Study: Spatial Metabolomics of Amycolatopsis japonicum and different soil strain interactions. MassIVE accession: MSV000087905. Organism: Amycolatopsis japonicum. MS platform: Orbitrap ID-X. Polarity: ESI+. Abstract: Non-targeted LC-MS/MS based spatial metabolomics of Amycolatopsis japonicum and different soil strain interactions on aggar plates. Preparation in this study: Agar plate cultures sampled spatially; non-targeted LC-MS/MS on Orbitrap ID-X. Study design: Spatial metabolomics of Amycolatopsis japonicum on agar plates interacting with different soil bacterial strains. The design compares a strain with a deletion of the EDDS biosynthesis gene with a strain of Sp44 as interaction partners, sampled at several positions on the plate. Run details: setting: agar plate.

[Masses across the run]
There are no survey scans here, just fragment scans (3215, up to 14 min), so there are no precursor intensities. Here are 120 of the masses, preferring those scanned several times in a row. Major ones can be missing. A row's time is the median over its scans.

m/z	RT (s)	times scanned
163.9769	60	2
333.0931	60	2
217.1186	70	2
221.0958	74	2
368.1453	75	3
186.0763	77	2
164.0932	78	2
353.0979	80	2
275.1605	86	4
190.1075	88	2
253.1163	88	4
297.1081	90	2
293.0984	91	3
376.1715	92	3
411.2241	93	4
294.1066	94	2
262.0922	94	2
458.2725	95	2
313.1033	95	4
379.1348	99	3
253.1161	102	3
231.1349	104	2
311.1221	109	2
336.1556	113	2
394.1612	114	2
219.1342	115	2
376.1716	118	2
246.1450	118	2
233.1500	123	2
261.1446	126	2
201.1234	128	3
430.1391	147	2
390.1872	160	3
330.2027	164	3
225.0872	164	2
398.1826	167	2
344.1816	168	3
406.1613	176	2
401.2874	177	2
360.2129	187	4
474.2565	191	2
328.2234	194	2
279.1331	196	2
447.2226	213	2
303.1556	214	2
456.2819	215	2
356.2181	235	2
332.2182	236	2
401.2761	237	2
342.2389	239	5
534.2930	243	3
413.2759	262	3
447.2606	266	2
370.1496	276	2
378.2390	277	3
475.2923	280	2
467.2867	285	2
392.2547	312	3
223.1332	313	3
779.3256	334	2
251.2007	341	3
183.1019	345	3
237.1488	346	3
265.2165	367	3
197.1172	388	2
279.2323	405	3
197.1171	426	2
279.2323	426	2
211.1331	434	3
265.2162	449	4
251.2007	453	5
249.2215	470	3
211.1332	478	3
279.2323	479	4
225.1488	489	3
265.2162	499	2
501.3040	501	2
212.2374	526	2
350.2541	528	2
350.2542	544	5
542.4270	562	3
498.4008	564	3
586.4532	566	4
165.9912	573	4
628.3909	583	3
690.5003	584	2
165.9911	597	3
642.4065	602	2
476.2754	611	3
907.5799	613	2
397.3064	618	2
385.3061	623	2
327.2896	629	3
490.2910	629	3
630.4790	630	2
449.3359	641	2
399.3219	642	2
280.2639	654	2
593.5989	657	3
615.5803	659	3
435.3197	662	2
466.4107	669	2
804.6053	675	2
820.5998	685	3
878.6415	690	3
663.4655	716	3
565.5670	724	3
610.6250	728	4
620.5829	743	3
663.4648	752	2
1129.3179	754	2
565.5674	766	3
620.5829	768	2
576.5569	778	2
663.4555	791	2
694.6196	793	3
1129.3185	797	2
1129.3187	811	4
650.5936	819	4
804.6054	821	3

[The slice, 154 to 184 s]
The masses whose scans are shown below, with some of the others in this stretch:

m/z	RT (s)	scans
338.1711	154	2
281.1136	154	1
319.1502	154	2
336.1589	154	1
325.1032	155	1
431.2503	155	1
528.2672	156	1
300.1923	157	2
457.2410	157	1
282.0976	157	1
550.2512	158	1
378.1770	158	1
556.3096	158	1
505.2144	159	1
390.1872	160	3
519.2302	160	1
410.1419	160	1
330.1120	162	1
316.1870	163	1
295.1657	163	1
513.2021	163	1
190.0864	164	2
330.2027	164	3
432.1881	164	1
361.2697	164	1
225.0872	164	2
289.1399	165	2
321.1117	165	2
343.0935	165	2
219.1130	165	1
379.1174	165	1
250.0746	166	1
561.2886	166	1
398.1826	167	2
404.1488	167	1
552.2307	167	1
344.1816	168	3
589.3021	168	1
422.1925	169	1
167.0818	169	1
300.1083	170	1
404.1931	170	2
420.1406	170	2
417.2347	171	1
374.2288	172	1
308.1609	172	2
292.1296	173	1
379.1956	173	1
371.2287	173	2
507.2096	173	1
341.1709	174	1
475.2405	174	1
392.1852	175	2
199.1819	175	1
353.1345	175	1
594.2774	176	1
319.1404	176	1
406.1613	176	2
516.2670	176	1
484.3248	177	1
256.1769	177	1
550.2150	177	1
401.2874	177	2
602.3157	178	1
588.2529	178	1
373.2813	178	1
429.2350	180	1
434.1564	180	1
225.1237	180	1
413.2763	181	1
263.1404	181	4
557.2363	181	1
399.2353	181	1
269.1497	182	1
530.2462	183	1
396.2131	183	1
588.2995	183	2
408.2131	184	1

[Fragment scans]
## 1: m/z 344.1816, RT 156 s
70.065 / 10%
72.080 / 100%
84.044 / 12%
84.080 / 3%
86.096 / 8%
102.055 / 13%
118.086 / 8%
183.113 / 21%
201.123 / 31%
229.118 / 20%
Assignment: C15H26N3O6+; most likely C15H25N3O6 as [M+H]+. No structure assigned. Confidence 0.95.
Structure candidates for C15H25N3O6 [M+H]+, most likely first: Glu-Val-Pro, CC(C)C(NC(=O)C(N)CCC(=O)O)C(=O)N1CCCC1C(=O)O (0.35); not listed (0.65)
Peak formulas, by exact mass: m/z 229.118 C10H17N2O4+ loss of C5H9NO2; m/z 201.123 C9H17N2O3+ loss of C6H9NO3; m/z 183.113 C9H15N2O2+ loss of C6H11NO4; m/z 118.086 C5H12NO2+; m/z 102.055 C4H8NO2+; m/z 86.096 C5H12N+; m/z 84.044 C4H6NO+; m/z 72.080 C4H10N+; m/z 70.065 C4H8N+

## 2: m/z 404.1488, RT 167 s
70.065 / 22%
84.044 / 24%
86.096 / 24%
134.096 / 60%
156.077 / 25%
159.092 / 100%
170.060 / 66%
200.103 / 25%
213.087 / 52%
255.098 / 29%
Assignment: Best ion formula, uncertain: C16H26N3O7S+. This ion alone may not settle the call. Confidence 0.81.
Peak formulas, by exact mass: m/z 255.098 C11H15N2O5+ loss of C5H11NO2S; m/z 213.087 C9H13N2O4+ loss of C7H13NO3S; m/z 200.103 C8H14N3O3+; m/z 170.060 C11H8NO+; m/z 159.092 C10H11N2+; m/z 156.077 C6H10N3O2+; m/z 134.096 C9H12N+; m/z 86.096 C5H12N+; m/z 84.044 C4H6NO+; m/z 70.065 C4H8N+

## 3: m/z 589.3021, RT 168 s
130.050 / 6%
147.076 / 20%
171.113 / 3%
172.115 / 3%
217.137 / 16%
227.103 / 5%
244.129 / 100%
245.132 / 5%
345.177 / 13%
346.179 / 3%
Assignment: C25H45N6O8S+; most likely C25H44N6O8S as [M+H]+. No structure assigned. Confidence 1.00.
Peak formulas, by exact mass: m/z 345.177 C14H25N4O6+; m/z 244.129 C10H18N3O4+; m/z 227.103 C10H15N2O4+; m/z 217.137 C10H21N2OS+; m/z 147.076 C5H11N2O3+; m/z 130.050 C5H8NO3+

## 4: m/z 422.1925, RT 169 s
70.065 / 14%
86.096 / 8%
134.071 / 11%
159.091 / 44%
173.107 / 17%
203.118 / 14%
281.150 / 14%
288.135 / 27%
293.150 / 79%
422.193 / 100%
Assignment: Neutral losses: C5H7NO3 to 293.150. Ranked ion formulas (unconfirmed): C20H28N3O7+, score 0.62. Top candidate: [M+H]+ of C20H27N3O7. If C20H28N3O7+: assigned product ions: 293.150 C15H21N2O4+, 288.135 C15H18N3O3+, 281.150 C14H21N2O4+, 203.118 C12H15N2O+, 173.107 C11H13N2+, 159.091 C10H11N2+, 134.071 C7H8N3+, 86.096 C5H12N+, 70.065 C4H8N+.

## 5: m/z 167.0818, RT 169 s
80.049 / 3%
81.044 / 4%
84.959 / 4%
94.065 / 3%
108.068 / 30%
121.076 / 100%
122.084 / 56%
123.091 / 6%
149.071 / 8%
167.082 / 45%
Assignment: C8H11N2O2+; most likely C8H10N2O2 as [M+H]+. No structure assigned. Confidence 0.99.
Peak formulas, by exact mass: m/z 167.082 C8H11N2O2+ precursor; m/z 149.071 C8H9N2O+ loss of H2O; m/z 123.091 C7H11N2+ loss of CO2; m/z 122.084 C7H10N2+•; m/z 121.076 C7H9N2+ loss of CH2O2; m/z 108.068 C6H8N2+•; m/z 81.044 C4H5N2+ loss of C4H6O2

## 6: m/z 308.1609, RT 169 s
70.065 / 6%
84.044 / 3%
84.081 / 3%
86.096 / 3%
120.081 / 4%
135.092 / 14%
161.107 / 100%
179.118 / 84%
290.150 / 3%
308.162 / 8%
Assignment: Best ion formula, uncertain: C15H22N3O4+. Confidence 0.56.
Peak formulas, by exact mass: m/z 308.162 C15H22N3O4+ precursor; m/z 179.118 C10H15N2O+ loss of C5H7NO3; m/z 161.107 C10H13N2+ loss of C5H9NO4; m/z 135.092 C8H11N2+ loss of C7H11NO4; m/z 70.065 C4H8N+

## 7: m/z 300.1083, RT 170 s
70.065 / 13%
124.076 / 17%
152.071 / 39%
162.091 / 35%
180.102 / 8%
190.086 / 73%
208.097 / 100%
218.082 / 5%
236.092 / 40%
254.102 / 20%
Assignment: C13H18NO7+; most likely C13H17NO7 as [M+H]+. No structure assigned. Confidence 0.93.
Peak formulas, by exact mass: m/z 254.102 C12H16NO5+ loss of CH2O2; m/z 236.092 C12H14NO4+ loss of CH2O2 + H2O; m/z 218.082 C12H12NO3+; m/z 208.097 C11H14NO3+ loss of C2H4O4; m/z 190.086 C11H12NO2+ loss of C2H6O5; m/z 180.102 C10H14NO2+ loss of C3H4O5; m/z 162.091 C10H12NO+ loss of C3H6O6; m/z 152.071 C8H10NO2+ loss of C5H8O5; m/z 124.076 C7H10NO+ loss of C6H8O6; m/z 70.065 C4H8N+

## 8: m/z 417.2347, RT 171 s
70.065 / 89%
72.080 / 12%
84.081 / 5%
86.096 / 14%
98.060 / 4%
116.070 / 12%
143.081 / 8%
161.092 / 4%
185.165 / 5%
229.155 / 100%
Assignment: C18H33N4O7+; most likely C18H32N4O7 as [M+H]+. No structure assigned. Confidence 0.94.
Peak formulas, by exact mass: m/z 229.155 C11H21N2O3+ loss of C7H12N2O4; m/z 185.165 C10H21N2O+; m/z 161.092 C6H13N2O3+; m/z 143.081 C6H11N2O2+; m/z 116.070 C5H10NO2+; m/z 86.096 C5H12N+; m/z 84.081 C5H10N+; m/z 72.080 C4H10N+; m/z 70.065 C4H8N+

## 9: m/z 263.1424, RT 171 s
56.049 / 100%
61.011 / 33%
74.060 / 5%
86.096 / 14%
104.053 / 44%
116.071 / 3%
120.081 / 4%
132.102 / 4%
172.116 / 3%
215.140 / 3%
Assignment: C11H23N2O3S+; most likely C11H22N2O3S as [M+H]+. No structure assigned. Confidence 0.99.
Structure candidates for C11H22N2O3S [M+H]+, most likely first: methionylisoleucine, CCC(C)C(NC(=O)C(N)CCSC)C(=O)O (0.42); Met-Leu, CSCCC(N)C(=O)NC(CC(C)C)C(=O)O (0.17); not listed (0.41)
Peak formulas, by exact mass: m/z 104.053 C4H10NS+ loss of C7H13NO3; m/z 86.096 C5H12N+ loss of C6H11NO3S; m/z 74.060 C3H8NO+ loss of C8H15NO2S; m/z 61.011 C2H5S+; m/z 56.049 C3H6N+

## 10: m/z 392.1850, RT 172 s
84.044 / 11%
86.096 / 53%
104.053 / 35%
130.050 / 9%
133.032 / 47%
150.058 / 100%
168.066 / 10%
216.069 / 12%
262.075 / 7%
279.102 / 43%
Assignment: C16H30N3O6S+; most likely C16H29N3O6S as [M+H]+. No structure assigned. Confidence 1.00.
Structure candidates for C16H29N3O6S [M+H]+, most likely first: CCC(C)C(N)C(=O)NC(CCC(=O)NC(CCSC)C(=O)O)C(=O)O (in silico) (0.08); CSCCC(NC(=O)CCC(NC(=O)C(N)CC(C)C)C(=O)O)C(=O)O (in silico) (0.06); not listed (0.86)
Peak formulas, by exact mass: m/z 279.102 C10H19N2O5S+ loss of C6H11NO; m/z 262.075 C10H16NO5S+ loss of C6H14N2O; m/z 216.069 C9H14NO3S+ loss of C7H16N2O3; m/z 168.066 C8H10NO3+; m/z 150.058 C5H12NO2S+; m/z 133.032 C5H9O2S+; m/z 130.050 C5H8NO3+; m/z 104.053 C4H10NS+; m/z 86.096 C5H12N+; m/z 84.044 C4H6NO+

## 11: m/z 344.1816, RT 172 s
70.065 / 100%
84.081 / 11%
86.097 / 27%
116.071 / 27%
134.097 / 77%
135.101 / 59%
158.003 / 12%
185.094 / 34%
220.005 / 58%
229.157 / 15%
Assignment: Best ion formula, uncertain: C15H26N3O6+. Confidence 0.58.
Structure candidates for C15H25N3O6 [M+H]+, most likely first: Asp-Pro-Ile, CCC(C)C(NC(=O)C1CCCN1C(=O)C(N)CC(=O)O)C(=O)O (0.21); Ile-Asp-Pro, CCC(C)C(N)C(=O)NC(CC(=O)O)C(=O)N1CCCC1C(=O)O (0.04); Asp-Leu-Pro, CC(C)CC(NC(=O)C(N)CC(=O)O)C(=O)N1CCCC1C(=O)O (0.04); Leu-Asp-Pro, CC(C)CC(N)C(=O)NC(CC(=O)O)C(=O)N1CCCC1C(=O)O (0.03); not listed (0.68)
Peak formulas, by exact mass: m/z 229.157 C14H19N3+•; m/z 135.101 C6H15O3+; m/z 116.071 C5H10NO2+; m/z 86.097 C5H12N+; m/z 84.081 C5H10N+; m/z 70.065 C4H8N+

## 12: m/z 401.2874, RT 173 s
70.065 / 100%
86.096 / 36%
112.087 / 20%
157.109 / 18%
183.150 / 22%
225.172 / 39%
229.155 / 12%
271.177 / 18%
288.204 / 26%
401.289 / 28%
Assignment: C18H37N6O4+; most likely C18H36N6O4 as [M+H]+. No structure assigned. Confidence 0.97. Likely class: Polypeptides.
Structure candidates for C18H36N6O4 [M+H]+, most likely first: Arg-Ile-Ile, CCC(C)C(NC(=O)C(NC(=O)C(N)CCCN=C(N)N)C(C)CC)C(=O)O (0.08); Arg-Ile-Leu, CCC(C)C(NC(=O)C(N)CCCN=C(N)N)C(=O)NC(CC(C)C)C(=O)O (0.04); Arg-Leu-Ile, CCC(C)C(NC(=O)C(CC(C)C)NC(=O)C(N)CCCN=C(N)N)C(=O)O (0.04); not listed (0.84)
Peak formulas, by exact mass: m/z 401.289 C18H37N6O4+ precursor; m/z 271.177 C12H23N4O3+ loss of C6H14N2O; m/z 229.155 C11H21N2O3+ loss of C7H16N4O; m/z 225.172 C11H21N4O+ loss of C7H16N2O3; m/z 183.150 C10H19N2O+; m/z 157.109 C6H13N4O+; m/z 112.087 C5H10N3+; m/z 86.096 C5H12N+; m/z 70.065 C4H8N+

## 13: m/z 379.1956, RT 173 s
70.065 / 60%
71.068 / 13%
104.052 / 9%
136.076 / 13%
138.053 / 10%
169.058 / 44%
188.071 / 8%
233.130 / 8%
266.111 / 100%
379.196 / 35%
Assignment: C16H28N4NaO5+; most likely C16H28N4O5 as [M+Na]+. No structure assigned. Confidence 0.96.
Peak formulas, by exact mass: m/z 379.196 C16H28N4NaO5+ precursor; m/z 266.111 C10H17N3NaO4+ loss of C6H11NO; m/z 188.071 C11H10NO2+; m/z 169.058 C5H10N2NaO3+; m/z 138.053 C5H9NNaO2+; m/z 136.076 C8H10NO+; m/z 70.065 C4H8N+

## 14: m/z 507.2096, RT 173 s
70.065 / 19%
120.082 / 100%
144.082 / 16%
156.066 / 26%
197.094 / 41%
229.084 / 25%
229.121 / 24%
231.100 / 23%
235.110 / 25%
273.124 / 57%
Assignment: Fragments with one fitting formula: 70.065 C4H8N+.

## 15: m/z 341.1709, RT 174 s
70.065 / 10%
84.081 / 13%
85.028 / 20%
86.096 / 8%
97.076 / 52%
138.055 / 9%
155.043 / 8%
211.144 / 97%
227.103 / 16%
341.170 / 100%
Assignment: Composition C16H25N2O6+; not identified further. Confidence 0.99.
Peak formulas, by exact mass: m/z 341.170 C16H25N2O6+ precursor; m/z 227.103 C10H15N2O4+ loss of C6H10O2; m/z 211.144 C11H19N2O2+ loss of C5H6O4; m/z 138.055 C7H8NO2+; m/z 97.076 C5H9N2+; m/z 86.096 C5H12N+; m/z 85.028 C4H5O2+; m/z 84.081 C5H10N+; m/z 70.065 C4H8N+

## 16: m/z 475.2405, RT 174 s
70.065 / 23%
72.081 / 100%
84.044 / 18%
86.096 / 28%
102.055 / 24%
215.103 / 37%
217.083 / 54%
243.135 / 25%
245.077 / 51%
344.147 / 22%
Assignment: C20H35N4O9+; most likely C20H34N4O9 as [M+H]+. No structure assigned. Confidence 0.98.
Structure candidates for C20H34N4O9 [M+H]+, most likely first: CC(C)CC(NC(=O)C(CCC(=O)O)NC(=O)C(CC(=O)O)NC(=O)C(N)C(C)C)C(=O)O (in silico) (0.05); CCC(C)C(NC(=O)C(CCC(=O)O)NC(=O)C(CC(=O)O)NC(=O)C(N)C(C)C)C(=O)O (in silico) (0.05); not listed (0.90)
Peak formulas, by exact mass: m/z 245.077 C9H13N2O6+; m/z 243.135 C11H19N2O4+; m/z 217.083 C8H13N2O5+; m/z 215.103 C9H15N2O4+; m/z 102.055 C4H8NO2+; m/z 86.096 C5H12N+; m/z 84.044 C4H6NO+; m/z 72.081 C4H10N+; m/z 70.065 C4H8N+

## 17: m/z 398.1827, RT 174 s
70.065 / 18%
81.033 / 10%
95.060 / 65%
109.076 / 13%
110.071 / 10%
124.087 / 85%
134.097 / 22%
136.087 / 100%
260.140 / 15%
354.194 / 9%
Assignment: Composition C20H24N5O4+; not identified further. Confidence 0.93.
Peak formulas, by exact mass: m/z 354.194 C19H24N5O2+ loss of CO2; m/z 260.140 C14H18N3O2+ loss of C6H6N2O2; m/z 136.087 C7H10N3+; m/z 134.097 C9H12N+; m/z 124.087 C6H10N3+; m/z 110.071 C5H8N3+; m/z 109.076 C6H9N2+; m/z 95.060 C5H7N2+; m/z 81.033 C5H5O+; m/z 70.065 C4H8N+

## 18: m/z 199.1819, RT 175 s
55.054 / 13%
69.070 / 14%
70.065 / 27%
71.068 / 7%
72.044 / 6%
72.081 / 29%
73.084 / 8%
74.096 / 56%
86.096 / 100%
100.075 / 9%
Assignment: Composition C11H23N2O+; not identified further. Confidence 0.94.
Peak formulas, by exact mass: m/z 100.075 C5H10NO+ loss of C6H13N; m/z 86.096 C5H12N+ loss of C6H11NO; m/z 74.096 C4H12N+ loss of C7H11NO; m/z 72.081 C4H10N+ loss of C7H13NO; m/z 72.044 C3H6NO+ loss of C8H17N; m/z 70.065 C4H8N+ loss of C7H15NO; m/z 69.070 C5H9+ loss of C6H14N2O; m/z 55.054 C4H7+ loss of C7H16N2O

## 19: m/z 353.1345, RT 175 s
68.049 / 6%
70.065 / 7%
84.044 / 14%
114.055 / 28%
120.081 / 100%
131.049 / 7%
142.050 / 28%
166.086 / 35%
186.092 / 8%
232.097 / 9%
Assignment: C16H21N2O7+; most likely C16H20N2O7 as [M+H]+. No structure assigned. Confidence 0.96.
Structure candidates for C16H20N2O7 [M+H]+, most likely first: O=C(O)CNC(CCC(=O)NC(Cc1ccccc1)C(=O)O)C(=O)O (in silico) (0.13); O=C(O)CNC(=O)CCC(NC(Cc1ccccc1)C(=O)O)C(=O)O (in silico) (0.05); not listed (0.82)
Peak formulas, by exact mass: m/z 232.097 C13H14NO3+ loss of C3H7NO4; m/z 186.092 C12H12NO+ loss of C4H9NO6; m/z 166.086 C9H12NO2+ loss of C7H9NO5; m/z 142.050 C6H8NO3+; m/z 131.049 C9H7O+; m/z 120.081 C8H10N+; m/z 114.055 C5H8NO2+; m/z 84.044 C4H6NO+; m/z 70.065 C4H8N+; m/z 68.049 C4H6N+

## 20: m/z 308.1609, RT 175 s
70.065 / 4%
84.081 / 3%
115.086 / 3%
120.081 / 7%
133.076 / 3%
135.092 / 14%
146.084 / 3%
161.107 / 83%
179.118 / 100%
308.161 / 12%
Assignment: Best ion formula, uncertain: C15H22N3O4+. Confidence 0.56.
Peak formulas, by exact mass: m/z 308.161 C15H22N3O4+ precursor; m/z 179.118 C10H15N2O+ loss of C5H7NO3; m/z 161.107 C10H13N2+ loss of C5H9NO4; m/z 135.092 C8H11N2+ loss of C7H11NO4; m/z 120.081 C8H10N+ loss of C7H12N2O4

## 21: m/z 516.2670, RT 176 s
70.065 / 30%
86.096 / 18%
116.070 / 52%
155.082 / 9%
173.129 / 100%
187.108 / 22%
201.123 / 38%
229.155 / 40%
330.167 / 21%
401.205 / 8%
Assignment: C22H38N5O9+; most likely C22H37N5O9 as [M+H]+. No structure assigned. Confidence 0.98. Likely class: Polypeptides.
Peak formulas, by exact mass: m/z 330.167 C14H24N3O6+ loss of C8H14N2O3; m/z 229.155 C11H21N2O3+; m/z 201.123 C9H17N2O3+; m/z 187.108 C8H15N2O3+; m/z 173.129 C8H17N2O2+; m/z 155.082 C7H11N2O2+; m/z 116.070 C5H10NO2+; m/z 86.096 C5H12N+; m/z 70.065 C4H8N+

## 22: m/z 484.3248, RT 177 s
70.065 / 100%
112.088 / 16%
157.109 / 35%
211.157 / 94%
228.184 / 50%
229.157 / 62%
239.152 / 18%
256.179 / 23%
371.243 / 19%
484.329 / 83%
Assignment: Fragments with one fitting formula: 70.065 C4H8N+. Ranked ion formulas (unconfirmed): C24H47NNaO7+, score 0.37.

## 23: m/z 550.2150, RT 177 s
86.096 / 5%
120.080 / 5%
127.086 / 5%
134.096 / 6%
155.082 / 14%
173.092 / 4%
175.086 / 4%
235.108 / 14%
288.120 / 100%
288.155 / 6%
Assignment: Fragments with one fitting formula: 155.082 C7H11N2O2+, 134.096 C9H12N+, 127.086 C6H11N2O+.

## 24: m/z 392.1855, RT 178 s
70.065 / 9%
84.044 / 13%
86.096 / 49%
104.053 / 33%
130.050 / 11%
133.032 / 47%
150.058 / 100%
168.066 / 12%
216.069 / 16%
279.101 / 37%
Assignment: C16H30N3O6S+; most likely C16H29N3O6S as [M+H]+. No structure assigned. Confidence 1.00.
Structure candidates for C16H29N3O6S [M+H]+, most likely first: CCC(C)C(N)C(=O)NC(CCC(=O)NC(CCSC)C(=O)O)C(=O)O (in silico) (0.08); CSCCC(NC(=O)CCC(NC(=O)C(N)CC(C)C)C(=O)O)C(=O)O (in silico) (0.06); not listed (0.86)
Peak formulas, by exact mass: m/z 279.101 C10H19N2O5S+ loss of C6H11NO; m/z 216.069 C9H14NO3S+ loss of C7H16N2O3; m/z 168.066 C8H10NO3+; m/z 150.058 C5H12NO2S+; m/z 133.032 C5H9O2S+; m/z 130.050 C5H8NO3+; m/z 104.053 C4H10NS+; m/z 86.096 C5H12N+; m/z 84.044 C4H6NO+; m/z 70.065 C4H8N+

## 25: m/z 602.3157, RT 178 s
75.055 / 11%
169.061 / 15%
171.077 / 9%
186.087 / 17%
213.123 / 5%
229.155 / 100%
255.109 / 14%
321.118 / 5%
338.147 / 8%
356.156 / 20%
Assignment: Fragments with one fitting formula: 169.061 C7H9N2O3+, 75.055 C2H7N2O+.

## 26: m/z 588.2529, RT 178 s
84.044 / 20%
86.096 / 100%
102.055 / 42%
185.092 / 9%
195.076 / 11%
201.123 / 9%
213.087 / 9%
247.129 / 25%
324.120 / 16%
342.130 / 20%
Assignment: C24H38N5O12+; most likely C24H37N5O12 as [M+H]+. No structure assigned. Confidence 0.94. Likely class: Polypeptides.
Peak formulas, by exact mass: m/z 342.130 C14H20N3O7+; m/z 247.129 C10H19N2O5+; m/z 213.087 C9H13N2O4+; m/z 201.123 C9H17N2O3+; m/z 195.076 C9H11N2O3+; m/z 185.092 C8H13N2O3+; m/z 102.055 C4H8NO2+; m/z 86.096 C5H12N+; m/z 84.044 C4H6NO+

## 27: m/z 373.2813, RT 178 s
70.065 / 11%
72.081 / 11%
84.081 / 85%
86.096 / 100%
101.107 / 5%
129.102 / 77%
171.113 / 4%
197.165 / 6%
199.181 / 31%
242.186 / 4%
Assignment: C18H37N4O4+; most likely C18H36N4O4 as [M+H]+. No structure assigned. Confidence 0.98. Likely class: Polypeptides.
Structure candidates for C18H36N4O4 [M+H]+, most likely first: Lys-Leu-Leu, CC(C)CC(NC(=O)C(CC(C)C)NC(=O)C(N)CCCCN)C(=O)O (0.08); Lys-Leu-Ile, CCC(C)C(NC(=O)C(CC(C)C)NC(=O)C(N)CCCCN)C(=O)O (0.04); Lys-Ile-Leu, CCC(C)C(NC(=O)C(N)CCCCN)C(=O)NC(CC(C)C)C(=O)O (0.04); Lys-Ile-Ile, CCC(C)C(NC(=O)C(NC(=O)C(N)CCCCN)C(C)CC)C(=O)O (0.04); not listed (0.80)
Peak formulas, by exact mass: m/z 199.181 C11H23N2O+ loss of C7H14N2O3; m/z 197.165 C11H21N2O+ loss of C7H16N2O3; m/z 171.113 C8H15N2O2+; m/z 129.102 C6H13N2O+; m/z 101.107 C5H13N2+; m/z 86.096 C5H12N+; m/z 84.081 C5H10N+; m/z 72.081 C4H10N+; m/z 70.065 C4H8N+

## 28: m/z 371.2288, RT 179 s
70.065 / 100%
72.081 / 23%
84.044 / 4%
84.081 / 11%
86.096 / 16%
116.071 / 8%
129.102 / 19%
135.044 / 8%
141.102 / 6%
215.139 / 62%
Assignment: C17H31N4O5+; most likely C17H30N4O5 as [M+H]+. No structure assigned. Confidence 0.98.
Structure candidates for C17H30N4O5 [M+H]+, most likely first: CC(C)C(NC(=O)C1CCCN1C(=O)C(NC(=O)CN)C(C)C)C(=O)O (in silico) (0.21); not listed (0.79)
Peak formulas, by exact mass: m/z 215.139 C10H19N2O3+ loss of C7H12N2O2; m/z 141.102 C7H13N2O+; m/z 135.044 C8H7O2+; m/z 129.102 C6H13N2O+; m/z 116.071 C5H10NO2+; m/z 86.096 C5H12N+; m/z 84.081 C5H10N+; m/z 72.081 C4H10N+; m/z 70.065 C4H8N+

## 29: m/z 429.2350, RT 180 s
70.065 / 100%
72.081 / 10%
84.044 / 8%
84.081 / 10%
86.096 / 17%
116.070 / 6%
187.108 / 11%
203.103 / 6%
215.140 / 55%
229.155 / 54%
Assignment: C19H33N4O7+; most likely C19H32N4O7 as [M+H]+. No structure assigned. Confidence 0.98.
Peak formulas, by exact mass: m/z 229.155 C11H21N2O3+; m/z 215.140 C10H19N2O3+; m/z 203.103 C8H15N2O4+; m/z 187.108 C8H15N2O3+; m/z 116.070 C5H10NO2+; m/z 86.096 C5H12N+; m/z 84.081 C5H10N+; m/z 84.044 C4H6NO+; m/z 72.081 C4H10N+; m/z 70.065 C4H8N+

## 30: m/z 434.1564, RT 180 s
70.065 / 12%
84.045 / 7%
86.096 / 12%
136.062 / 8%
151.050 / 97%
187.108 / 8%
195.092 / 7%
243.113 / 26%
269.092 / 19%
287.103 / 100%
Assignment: Ranked ion formulas (unconfirmed): C20H24N3O8+, score 0.67. Top candidate: [M+H]+ of C20H23N3O8. If C20H24N3O8+: fragment formulas: 287.103 C15H15N2O4+, 269.092 C15H13N2O3+, 243.113 C14H15N2O2+, 195.092 C13H11N2+, 187.108 C8H15N2O3+, 151.050 C7H7N2O2+, 86.096 C5H12N+, 84.045 C4H6NO+, 70.065 C4H8N+.

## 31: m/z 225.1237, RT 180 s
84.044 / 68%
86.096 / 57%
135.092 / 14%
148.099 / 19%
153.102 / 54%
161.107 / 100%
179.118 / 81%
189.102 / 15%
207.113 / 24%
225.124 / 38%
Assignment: C11H17N2O3+; most likely C11H16N2O3 as [M+H]+. No structure assigned. Confidence 0.85.
Peak formulas, by exact mass: m/z 225.124 C11H17N2O3+ precursor; m/z 207.113 C11H15N2O2+ loss of H2O; m/z 189.102 C11H13N2O+ loss of 2 H2O; m/z 179.118 C10H15N2O+ loss of CH2O2; m/z 161.107 C10H13N2+ loss of CH2O2 + H2O; m/z 153.102 C8H13N2O+ loss of C3H4O2; m/z 148.099 C9H12N2+•; m/z 135.092 C8H11N2+ loss of C3H6O3; m/z 86.096 C5H12N+ loss of C6H5NO3; m/z 84.044 C4H6NO+ loss of C7H11NO2

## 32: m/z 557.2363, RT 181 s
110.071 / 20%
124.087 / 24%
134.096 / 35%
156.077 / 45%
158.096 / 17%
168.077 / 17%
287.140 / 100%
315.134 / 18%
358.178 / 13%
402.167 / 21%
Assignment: Fragments with one fitting formula: 168.077 C7H10N3O2+, 158.096 C11H12N+, 156.077 C6H10N3O2+, 134.096 C9H12N+, 124.087 C6H10N3+, 110.071 C5H8N3+.

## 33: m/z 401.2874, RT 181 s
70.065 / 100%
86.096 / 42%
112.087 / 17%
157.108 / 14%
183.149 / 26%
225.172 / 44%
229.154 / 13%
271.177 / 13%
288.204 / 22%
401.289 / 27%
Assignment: C18H37N6O4+; most likely C18H36N6O4 as [M+H]+. No structure assigned. Confidence 0.97.
Structure candidates for C18H36N6O4 [M+H]+, most likely first: Arg-Ile-Ile, CCC(C)C(NC(=O)C(NC(=O)C(N)CCCN=C(N)N)C(C)CC)C(=O)O (0.08); Arg-Ile-Leu, CCC(C)C(NC(=O)C(N)CCCN=C(N)N)C(=O)NC(CC(C)C)C(=O)O (0.04); Arg-Leu-Ile, CCC(C)C(NC(=O)C(CC(C)C)NC(=O)C(N)CCCN=C(N)N)C(=O)O (0.04); not listed (0.84)
Peak formulas, by exact mass: m/z 401.289 C18H37N6O4+ precursor; m/z 271.177 C12H23N4O3+ loss of C6H14N2O; m/z 229.154 C11H21N2O3+ loss of C7H16N4O; m/z 225.172 C11H21N4O+ loss of C7H16N2O3; m/z 183.149 C10H19N2O+; m/z 157.108 C6H13N4O+; m/z 112.087 C5H10N3+; m/z 86.096 C5H12N+; m/z 70.065 C4H8N+

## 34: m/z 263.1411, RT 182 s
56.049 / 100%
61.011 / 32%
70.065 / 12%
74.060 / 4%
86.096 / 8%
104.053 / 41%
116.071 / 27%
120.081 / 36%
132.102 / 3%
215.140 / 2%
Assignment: C11H23N2O3S+; most likely C11H22N2O3S as [M+H]+. No structure assigned. Confidence 0.96.
Peak formulas, by exact mass: m/z 120.081 C8H10N+; m/z 116.071 C5H10NO2+ loss of C6H13NOS; m/z 104.053 C4H10NS+ loss of C7H13NO3; m/z 86.096 C5H12N+ loss of C6H11NO3S; m/z 74.060 C3H8NO+ loss of C8H15NO2S; m/z 70.065 C4H8N+ loss of C7H15NO3S; m/z 61.011 C2H5S+; m/z 56.049 C3H6N+

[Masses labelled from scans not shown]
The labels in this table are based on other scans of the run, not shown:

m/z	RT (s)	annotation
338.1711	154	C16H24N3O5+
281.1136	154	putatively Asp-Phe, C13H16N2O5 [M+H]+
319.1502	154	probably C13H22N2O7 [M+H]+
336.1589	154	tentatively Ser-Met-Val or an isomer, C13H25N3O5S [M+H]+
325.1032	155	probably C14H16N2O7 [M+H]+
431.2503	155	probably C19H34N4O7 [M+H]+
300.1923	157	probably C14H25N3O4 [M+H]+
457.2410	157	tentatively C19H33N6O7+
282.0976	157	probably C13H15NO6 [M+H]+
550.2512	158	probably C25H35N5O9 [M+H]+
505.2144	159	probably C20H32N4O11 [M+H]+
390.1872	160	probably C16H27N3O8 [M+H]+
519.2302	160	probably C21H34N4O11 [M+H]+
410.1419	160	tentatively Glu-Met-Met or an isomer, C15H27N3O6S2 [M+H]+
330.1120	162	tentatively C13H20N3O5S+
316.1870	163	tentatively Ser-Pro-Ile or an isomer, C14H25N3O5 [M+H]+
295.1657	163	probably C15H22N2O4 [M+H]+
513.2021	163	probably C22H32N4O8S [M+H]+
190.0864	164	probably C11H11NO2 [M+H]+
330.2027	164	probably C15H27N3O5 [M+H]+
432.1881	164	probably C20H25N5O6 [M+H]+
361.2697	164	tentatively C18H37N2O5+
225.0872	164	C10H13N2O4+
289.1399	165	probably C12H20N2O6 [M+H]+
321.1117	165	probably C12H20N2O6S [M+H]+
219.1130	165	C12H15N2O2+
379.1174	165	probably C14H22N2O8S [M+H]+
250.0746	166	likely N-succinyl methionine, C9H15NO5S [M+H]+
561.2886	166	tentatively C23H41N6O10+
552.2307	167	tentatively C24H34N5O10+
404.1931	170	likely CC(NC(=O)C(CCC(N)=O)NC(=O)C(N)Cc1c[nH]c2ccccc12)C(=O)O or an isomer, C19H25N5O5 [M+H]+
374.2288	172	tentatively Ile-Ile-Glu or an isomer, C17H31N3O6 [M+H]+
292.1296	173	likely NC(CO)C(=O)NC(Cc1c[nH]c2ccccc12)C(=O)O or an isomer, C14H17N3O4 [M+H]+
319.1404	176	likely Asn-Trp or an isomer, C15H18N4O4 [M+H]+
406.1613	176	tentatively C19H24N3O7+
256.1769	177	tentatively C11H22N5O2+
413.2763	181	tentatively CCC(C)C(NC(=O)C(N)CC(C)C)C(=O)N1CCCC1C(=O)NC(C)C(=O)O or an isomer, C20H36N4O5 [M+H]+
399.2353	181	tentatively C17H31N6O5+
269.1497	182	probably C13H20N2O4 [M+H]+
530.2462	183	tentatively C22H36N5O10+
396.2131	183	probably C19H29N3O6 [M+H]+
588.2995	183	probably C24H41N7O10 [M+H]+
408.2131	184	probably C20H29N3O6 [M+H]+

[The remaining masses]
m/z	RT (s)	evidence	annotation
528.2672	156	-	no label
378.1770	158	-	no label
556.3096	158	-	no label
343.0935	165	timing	probably [M+Na]+ of the molecule that gives 321.1117 (C12H20N2O6S)
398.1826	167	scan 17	C20H24N5O4+
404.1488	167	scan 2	tentatively C16H26N3O7S+
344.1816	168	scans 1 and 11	probably C15H25N3O6 [M+H]+
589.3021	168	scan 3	probably C25H44N6O8S [M+H]+
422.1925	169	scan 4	no label
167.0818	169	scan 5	probably C8H10N2O2 [M+H]+
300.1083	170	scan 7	probably C13H17NO7 [M+H]+
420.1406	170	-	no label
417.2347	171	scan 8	probably C18H32N4O7 [M+H]+
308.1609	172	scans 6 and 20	tentatively C15H22N3O4+
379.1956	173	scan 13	probably C16H28N4O5 [M+Na]+
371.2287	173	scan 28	probably C17H30N4O5 [M+H]+
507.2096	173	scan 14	no label
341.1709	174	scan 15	C16H25N2O6+
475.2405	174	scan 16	probably C20H34N4O9 [M+H]+
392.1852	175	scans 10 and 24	probably C16H29N3O6S [M+H]+
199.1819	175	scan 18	C11H23N2O+
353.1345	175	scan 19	probably C16H20N2O7 [M+H]+
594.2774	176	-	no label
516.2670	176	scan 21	probably C22H37N5O9 [M+H]+
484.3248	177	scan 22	no label
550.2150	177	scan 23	no label
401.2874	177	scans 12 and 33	probably C18H36N6O4 [M+H]+
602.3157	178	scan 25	no label
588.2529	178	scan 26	probably C24H37N5O12 [M+H]+
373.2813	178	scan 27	probably C18H36N4O4 [M+H]+
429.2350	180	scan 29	probably C19H32N4O7 [M+H]+
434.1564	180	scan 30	no label
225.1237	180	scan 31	probably C11H16N2O3 [M+H]+
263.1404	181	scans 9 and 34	probably C11H22N2O3S [M+H]+
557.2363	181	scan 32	no label

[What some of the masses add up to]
- At 165 s, 2 masses probably come from one molecule, C12H20N2O6S: 321.1117 [M+H]+ and 343.0935 [M+Na]+.